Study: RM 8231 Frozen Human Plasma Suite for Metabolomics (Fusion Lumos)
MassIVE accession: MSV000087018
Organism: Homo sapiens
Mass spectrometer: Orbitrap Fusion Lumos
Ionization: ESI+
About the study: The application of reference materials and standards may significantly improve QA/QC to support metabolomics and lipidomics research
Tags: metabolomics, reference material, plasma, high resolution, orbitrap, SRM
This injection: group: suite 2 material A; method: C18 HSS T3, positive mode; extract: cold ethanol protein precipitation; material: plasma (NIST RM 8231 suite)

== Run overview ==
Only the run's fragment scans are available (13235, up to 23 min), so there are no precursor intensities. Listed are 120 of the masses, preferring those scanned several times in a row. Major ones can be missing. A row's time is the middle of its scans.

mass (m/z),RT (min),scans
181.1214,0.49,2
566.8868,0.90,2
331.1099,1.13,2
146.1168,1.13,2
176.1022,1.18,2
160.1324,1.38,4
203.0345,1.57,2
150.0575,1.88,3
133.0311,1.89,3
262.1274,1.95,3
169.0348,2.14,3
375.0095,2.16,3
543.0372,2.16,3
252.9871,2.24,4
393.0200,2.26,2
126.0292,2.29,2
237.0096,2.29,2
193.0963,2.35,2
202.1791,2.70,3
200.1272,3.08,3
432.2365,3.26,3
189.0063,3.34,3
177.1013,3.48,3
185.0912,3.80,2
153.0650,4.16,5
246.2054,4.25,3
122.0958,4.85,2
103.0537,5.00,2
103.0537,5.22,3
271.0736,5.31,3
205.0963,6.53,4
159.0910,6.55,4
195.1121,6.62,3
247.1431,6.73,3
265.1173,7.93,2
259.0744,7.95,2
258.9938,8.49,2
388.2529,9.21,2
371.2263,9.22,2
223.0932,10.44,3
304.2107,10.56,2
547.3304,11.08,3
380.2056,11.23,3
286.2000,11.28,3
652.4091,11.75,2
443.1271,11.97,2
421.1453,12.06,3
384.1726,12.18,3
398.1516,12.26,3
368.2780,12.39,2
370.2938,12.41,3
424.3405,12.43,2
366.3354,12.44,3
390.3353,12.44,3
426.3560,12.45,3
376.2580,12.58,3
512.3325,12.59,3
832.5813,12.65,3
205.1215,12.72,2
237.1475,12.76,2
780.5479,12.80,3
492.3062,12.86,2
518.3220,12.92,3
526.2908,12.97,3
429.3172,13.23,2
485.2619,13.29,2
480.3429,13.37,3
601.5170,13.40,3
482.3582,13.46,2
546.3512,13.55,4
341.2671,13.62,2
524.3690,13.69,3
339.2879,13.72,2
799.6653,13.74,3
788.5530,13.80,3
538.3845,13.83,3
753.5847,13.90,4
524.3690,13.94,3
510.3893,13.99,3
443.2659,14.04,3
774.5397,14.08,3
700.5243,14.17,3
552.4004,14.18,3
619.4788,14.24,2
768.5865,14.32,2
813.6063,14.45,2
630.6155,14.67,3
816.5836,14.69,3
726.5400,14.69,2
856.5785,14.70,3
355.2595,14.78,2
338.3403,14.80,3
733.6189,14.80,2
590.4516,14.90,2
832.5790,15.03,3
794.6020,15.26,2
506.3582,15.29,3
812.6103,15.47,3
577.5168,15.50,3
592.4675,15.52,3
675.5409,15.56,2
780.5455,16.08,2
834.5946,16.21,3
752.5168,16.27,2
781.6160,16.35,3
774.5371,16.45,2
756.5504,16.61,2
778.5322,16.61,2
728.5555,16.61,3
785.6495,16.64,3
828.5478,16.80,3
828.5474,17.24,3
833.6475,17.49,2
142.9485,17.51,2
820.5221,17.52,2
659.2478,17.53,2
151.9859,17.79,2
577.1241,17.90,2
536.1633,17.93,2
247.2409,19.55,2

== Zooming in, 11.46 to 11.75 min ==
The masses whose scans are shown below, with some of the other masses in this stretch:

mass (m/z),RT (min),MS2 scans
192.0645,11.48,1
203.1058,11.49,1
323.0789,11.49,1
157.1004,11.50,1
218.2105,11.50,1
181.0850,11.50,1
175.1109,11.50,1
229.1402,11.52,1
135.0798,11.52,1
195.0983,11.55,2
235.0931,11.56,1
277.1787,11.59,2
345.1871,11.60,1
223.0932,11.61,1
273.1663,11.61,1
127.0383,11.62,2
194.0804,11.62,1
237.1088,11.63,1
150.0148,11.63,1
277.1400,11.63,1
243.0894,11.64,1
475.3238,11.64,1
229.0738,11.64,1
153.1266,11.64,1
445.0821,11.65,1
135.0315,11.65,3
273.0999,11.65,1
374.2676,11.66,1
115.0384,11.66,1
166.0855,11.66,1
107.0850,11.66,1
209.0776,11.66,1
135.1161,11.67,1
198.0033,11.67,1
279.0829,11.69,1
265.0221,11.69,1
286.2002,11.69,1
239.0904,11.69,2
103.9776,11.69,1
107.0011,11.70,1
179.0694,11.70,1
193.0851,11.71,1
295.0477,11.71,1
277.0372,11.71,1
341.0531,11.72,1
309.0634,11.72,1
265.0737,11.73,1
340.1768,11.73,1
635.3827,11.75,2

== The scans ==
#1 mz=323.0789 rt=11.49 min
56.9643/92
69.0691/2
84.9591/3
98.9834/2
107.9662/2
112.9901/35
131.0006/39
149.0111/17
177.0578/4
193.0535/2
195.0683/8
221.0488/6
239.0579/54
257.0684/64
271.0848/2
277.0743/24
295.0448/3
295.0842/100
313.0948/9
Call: Reads as calcium adduct ion (CaC14H19O6+). Confidence 0.75.

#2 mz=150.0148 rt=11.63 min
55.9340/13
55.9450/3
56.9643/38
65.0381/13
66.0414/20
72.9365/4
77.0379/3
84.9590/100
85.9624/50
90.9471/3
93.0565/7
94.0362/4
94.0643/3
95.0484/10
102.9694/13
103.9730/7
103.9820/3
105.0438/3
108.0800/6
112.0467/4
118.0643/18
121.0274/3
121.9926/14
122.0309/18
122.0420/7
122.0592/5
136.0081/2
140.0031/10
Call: Not annotated.

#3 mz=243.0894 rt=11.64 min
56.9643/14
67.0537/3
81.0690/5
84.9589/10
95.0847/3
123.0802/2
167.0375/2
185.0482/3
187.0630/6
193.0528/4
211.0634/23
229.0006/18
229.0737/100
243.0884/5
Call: Reads as calcium adduct ion (CaC10H19O4+). Confidence 0.64.

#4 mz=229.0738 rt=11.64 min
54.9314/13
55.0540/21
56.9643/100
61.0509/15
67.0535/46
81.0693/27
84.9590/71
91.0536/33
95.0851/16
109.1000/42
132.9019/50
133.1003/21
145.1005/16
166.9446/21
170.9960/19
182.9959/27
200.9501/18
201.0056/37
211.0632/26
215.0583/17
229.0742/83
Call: Mass differences fit H2O to 211.0632. Low-mass fragments fit 109.1000 C8H13+, 91.0536 C7H7+, 81.0693 C6H9+, 67.0535 C5H7+, 55.0540 C4H7+.

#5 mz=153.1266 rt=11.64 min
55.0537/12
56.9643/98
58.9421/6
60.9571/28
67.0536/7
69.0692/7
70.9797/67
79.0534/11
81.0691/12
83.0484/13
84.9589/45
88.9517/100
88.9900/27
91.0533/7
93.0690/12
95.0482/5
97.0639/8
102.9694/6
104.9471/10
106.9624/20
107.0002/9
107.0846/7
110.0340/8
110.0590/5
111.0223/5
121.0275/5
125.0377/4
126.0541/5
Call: Peaks explained: 83.0484 C5H7O+, 81.0691 C6H9+, 55.0537 C4H7+. Likely formula C10H16O ([M+H]+, ion C10H17O+). Much of the strong signal is not assigned to this ion.

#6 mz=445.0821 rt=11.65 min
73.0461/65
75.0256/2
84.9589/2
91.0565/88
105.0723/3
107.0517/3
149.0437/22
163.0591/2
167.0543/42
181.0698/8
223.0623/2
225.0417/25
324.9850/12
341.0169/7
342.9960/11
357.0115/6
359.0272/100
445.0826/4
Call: Likely siloxane background ion. Confidence 0.95.

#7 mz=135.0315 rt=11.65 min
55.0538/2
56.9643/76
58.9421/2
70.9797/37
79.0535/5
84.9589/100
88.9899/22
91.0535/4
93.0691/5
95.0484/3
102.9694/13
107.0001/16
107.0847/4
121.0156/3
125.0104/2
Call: Mass differences fit C2H4 to 107.0001, C2H6O to 88.9899.

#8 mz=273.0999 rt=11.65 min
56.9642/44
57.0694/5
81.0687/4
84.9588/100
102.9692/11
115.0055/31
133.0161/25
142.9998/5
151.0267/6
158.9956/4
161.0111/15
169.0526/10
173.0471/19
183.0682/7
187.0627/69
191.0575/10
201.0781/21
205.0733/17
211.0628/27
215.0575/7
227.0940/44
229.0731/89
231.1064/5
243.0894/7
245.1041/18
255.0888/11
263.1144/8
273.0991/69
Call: Reads as calcium adduct ion (CaC11H21O5+). Confidence 0.88.

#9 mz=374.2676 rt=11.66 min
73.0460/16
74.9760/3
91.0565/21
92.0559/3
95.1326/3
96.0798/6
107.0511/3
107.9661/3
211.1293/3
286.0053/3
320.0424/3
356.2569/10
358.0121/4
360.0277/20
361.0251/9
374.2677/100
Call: Mass differences fit H2O to 356.2569. Low-mass fragments fit 96.0798 C6H10N+.

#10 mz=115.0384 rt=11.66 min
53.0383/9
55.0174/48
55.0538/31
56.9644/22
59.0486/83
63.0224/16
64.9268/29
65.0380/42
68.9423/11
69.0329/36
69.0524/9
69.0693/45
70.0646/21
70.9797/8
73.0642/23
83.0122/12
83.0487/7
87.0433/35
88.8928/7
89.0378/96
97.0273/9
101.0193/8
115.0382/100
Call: Mass differences fit CO to 87.0433, CH4O to 83.0122, CH2O2 to 69.0329, C2H4O2 to 55.0174. Low-mass fragments fit 87.0433 C4H7O2+, 69.0329 C4H5O+, 65.0380 C5H5+, 59.0486 C3H7O+, 55.0174 C3H3O+.

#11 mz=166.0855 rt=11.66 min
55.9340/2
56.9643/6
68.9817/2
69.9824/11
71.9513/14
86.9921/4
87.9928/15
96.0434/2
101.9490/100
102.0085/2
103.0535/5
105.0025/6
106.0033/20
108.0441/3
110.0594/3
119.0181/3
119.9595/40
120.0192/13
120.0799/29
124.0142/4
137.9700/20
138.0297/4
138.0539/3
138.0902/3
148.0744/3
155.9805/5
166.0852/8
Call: Mass differences fit CH2O2 to 120.0799. Assigned ions: 120.0799 C8H10N+, 103.0535 C8H7+. Ion formula C9H12NO2+; adduct and structure open. Much of the strong signal is not assigned to this ion.

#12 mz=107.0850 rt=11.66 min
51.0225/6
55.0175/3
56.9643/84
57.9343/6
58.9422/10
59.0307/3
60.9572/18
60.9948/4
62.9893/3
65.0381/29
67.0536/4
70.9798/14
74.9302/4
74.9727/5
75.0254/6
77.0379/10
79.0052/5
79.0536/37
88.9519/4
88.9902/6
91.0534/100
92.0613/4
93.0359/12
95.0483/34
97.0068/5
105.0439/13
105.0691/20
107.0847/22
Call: Mass differences fit C2H4 to 79.0536, C3H6 to 65.0381. Ion formula C8H11+; adduct and structure open. May be an in-source fragment.

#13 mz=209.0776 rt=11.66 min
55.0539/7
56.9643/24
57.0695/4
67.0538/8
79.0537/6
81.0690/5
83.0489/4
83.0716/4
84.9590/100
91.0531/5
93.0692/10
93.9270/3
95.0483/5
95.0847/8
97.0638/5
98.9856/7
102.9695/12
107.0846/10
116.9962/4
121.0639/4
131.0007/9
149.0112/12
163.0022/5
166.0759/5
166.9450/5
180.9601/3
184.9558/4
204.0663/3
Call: Low-mass fragments fit 107.0846 C8H11+, 95.0847 C7H11+, 93.0692 C7H9+, 67.0538 C5H7+, 55.0539 C4H7+.

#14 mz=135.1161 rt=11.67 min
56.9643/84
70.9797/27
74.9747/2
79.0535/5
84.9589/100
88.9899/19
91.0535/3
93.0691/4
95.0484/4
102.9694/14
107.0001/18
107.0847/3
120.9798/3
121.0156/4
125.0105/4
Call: Ion formula probably C10H15+. This ion alone may not settle the call. Much of the strong signal is not assigned to this ion.

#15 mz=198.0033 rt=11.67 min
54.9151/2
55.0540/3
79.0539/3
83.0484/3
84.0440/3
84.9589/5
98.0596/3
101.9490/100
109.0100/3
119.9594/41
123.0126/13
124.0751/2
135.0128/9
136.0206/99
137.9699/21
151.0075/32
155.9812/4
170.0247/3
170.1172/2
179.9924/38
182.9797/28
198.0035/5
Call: Mass differences fit H2O to 179.9924. Assigned ions: 179.9924 C8H6NS2+, 136.0206 C7H6NS+. Likely formula C8H7NOS2 ([M+H]+, ion C8H8NOS2+). Confidence 0.92.
Chance of each structure for C8H7NOS2 [M+H]+:
- 2-methylsulfinyl-1,3-benzothiazole, CS(=O)c1nc2ccccc2s1 (in silico), p=0.21
- none of these, p=0.79

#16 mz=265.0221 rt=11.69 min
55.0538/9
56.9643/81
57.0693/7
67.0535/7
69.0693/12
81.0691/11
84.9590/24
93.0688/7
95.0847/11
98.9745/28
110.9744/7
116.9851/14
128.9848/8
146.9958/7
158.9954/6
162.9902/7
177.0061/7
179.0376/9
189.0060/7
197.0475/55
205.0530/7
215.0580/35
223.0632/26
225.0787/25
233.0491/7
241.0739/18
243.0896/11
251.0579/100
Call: Mass differences fit C6H12O6 to 84.9590. Low-mass fragments fit 57.0693 C4H9+, 55.0538 C4H7+.

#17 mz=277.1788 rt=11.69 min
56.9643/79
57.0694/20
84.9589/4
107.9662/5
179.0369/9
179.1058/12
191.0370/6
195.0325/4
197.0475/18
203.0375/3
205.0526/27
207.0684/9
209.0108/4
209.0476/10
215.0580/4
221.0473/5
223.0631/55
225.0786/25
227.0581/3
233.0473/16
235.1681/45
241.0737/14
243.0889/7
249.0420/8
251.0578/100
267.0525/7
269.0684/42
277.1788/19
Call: Mass differences fit C2H2O to 235.1681. Ion formula C17H25O3+; adduct and structure open. A better scan would help confirm this. Much of the strong signal is not assigned to this ion.

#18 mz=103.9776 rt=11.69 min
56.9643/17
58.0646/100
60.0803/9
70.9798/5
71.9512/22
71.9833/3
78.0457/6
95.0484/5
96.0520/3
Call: Mass differences fit CH4O to 71.9512.

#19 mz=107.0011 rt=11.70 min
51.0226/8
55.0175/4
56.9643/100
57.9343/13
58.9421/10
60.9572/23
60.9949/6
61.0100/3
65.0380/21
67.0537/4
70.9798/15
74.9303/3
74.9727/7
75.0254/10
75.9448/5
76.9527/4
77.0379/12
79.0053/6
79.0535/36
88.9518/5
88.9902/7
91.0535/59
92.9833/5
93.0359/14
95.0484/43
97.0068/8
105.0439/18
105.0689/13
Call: Mass differences fit 2 H2O to 70.9798.

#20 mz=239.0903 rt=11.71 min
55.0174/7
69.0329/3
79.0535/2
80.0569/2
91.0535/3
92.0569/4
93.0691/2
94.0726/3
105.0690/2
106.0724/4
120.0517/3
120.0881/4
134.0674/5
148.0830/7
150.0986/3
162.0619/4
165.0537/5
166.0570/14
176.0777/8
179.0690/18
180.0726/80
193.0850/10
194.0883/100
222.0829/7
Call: Mass differences fit CH2O2 to 193.0850, C2H4O2 to 179.0690. Ion formula C12H15O5+; adduct and structure open. A better scan would help confirm this. Much of the strong signal is not assigned to this ion.

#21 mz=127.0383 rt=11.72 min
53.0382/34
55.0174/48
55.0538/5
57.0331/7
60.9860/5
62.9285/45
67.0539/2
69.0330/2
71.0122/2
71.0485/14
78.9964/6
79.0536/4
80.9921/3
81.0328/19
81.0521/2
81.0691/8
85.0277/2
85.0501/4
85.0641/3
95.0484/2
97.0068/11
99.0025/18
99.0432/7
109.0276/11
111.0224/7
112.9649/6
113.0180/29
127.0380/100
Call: Mass differences fit H2O to 109.0276, CO to 99.0432, CH2O2 to 81.0328, C2H2O3 to 53.0382. Assigned ions: 81.0328 C5H5O+, 71.0485 C4H7O+, 55.0174 C3H3O+, 53.0382 C4H5+. Ion formula probably C6H7O3+. Confidence 0.76.

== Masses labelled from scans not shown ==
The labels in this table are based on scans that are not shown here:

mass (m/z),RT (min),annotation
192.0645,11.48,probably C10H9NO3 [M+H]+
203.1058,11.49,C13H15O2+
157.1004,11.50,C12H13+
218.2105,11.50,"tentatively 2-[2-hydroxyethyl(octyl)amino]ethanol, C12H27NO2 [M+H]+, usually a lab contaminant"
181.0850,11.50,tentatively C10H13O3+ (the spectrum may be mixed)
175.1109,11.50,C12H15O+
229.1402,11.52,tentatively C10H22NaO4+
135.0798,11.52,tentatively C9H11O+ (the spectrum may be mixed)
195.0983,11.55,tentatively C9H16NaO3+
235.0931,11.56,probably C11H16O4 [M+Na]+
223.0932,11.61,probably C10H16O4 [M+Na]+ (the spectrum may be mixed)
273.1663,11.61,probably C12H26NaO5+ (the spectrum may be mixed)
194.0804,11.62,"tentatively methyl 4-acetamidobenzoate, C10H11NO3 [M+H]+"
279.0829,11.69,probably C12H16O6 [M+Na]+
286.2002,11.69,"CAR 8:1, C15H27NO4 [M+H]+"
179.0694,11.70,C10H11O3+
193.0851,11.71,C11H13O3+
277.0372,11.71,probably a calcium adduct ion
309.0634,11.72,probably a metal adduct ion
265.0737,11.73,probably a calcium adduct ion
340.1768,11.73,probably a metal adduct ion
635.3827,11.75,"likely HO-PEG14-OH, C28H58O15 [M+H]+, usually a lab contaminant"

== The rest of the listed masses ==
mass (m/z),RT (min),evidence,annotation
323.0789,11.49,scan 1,probably a calcium adduct ion
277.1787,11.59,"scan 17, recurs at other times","probably C17H25O3+ (the spectrum may be mixed) (perhaps background, or a peak's tail)"
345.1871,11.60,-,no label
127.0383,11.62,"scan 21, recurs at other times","tentatively C6H7O3+ (perhaps background, or a peak's tail)"
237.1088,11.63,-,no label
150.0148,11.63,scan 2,no label
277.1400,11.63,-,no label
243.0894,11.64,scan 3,probably a calcium adduct ion
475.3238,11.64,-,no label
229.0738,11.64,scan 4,no label
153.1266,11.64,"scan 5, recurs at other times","probably C10H16O [M+H]+ (the spectrum may be mixed) (perhaps background, or a peak's tail)"
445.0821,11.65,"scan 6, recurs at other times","probably a siloxane background ion (perhaps background, or a peak's tail)"
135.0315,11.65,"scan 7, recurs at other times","no label (perhaps background, or a peak's tail)"
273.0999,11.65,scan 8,probably a calcium adduct ion
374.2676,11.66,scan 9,no label
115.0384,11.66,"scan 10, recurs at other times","no label (perhaps background, or a peak's tail)"
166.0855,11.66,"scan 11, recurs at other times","probably C9H12NO2+ (the spectrum may be mixed) (perhaps background, or a peak's tail)"
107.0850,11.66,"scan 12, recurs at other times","probably C8H11+ (perhaps background, or a peak's tail)"
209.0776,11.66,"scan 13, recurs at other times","no label (perhaps background, or a peak's tail)"
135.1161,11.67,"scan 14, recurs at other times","tentatively C10H15+ (the spectrum may be mixed) (perhaps background, or a peak's tail)"
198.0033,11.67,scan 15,probably C8H7NOS2 [M+H]+
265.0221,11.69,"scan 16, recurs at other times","no label (perhaps background, or a peak's tail)"
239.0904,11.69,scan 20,probably C12H15O5+ (the spectrum may be mixed)
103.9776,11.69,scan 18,no label
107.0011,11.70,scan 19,no label
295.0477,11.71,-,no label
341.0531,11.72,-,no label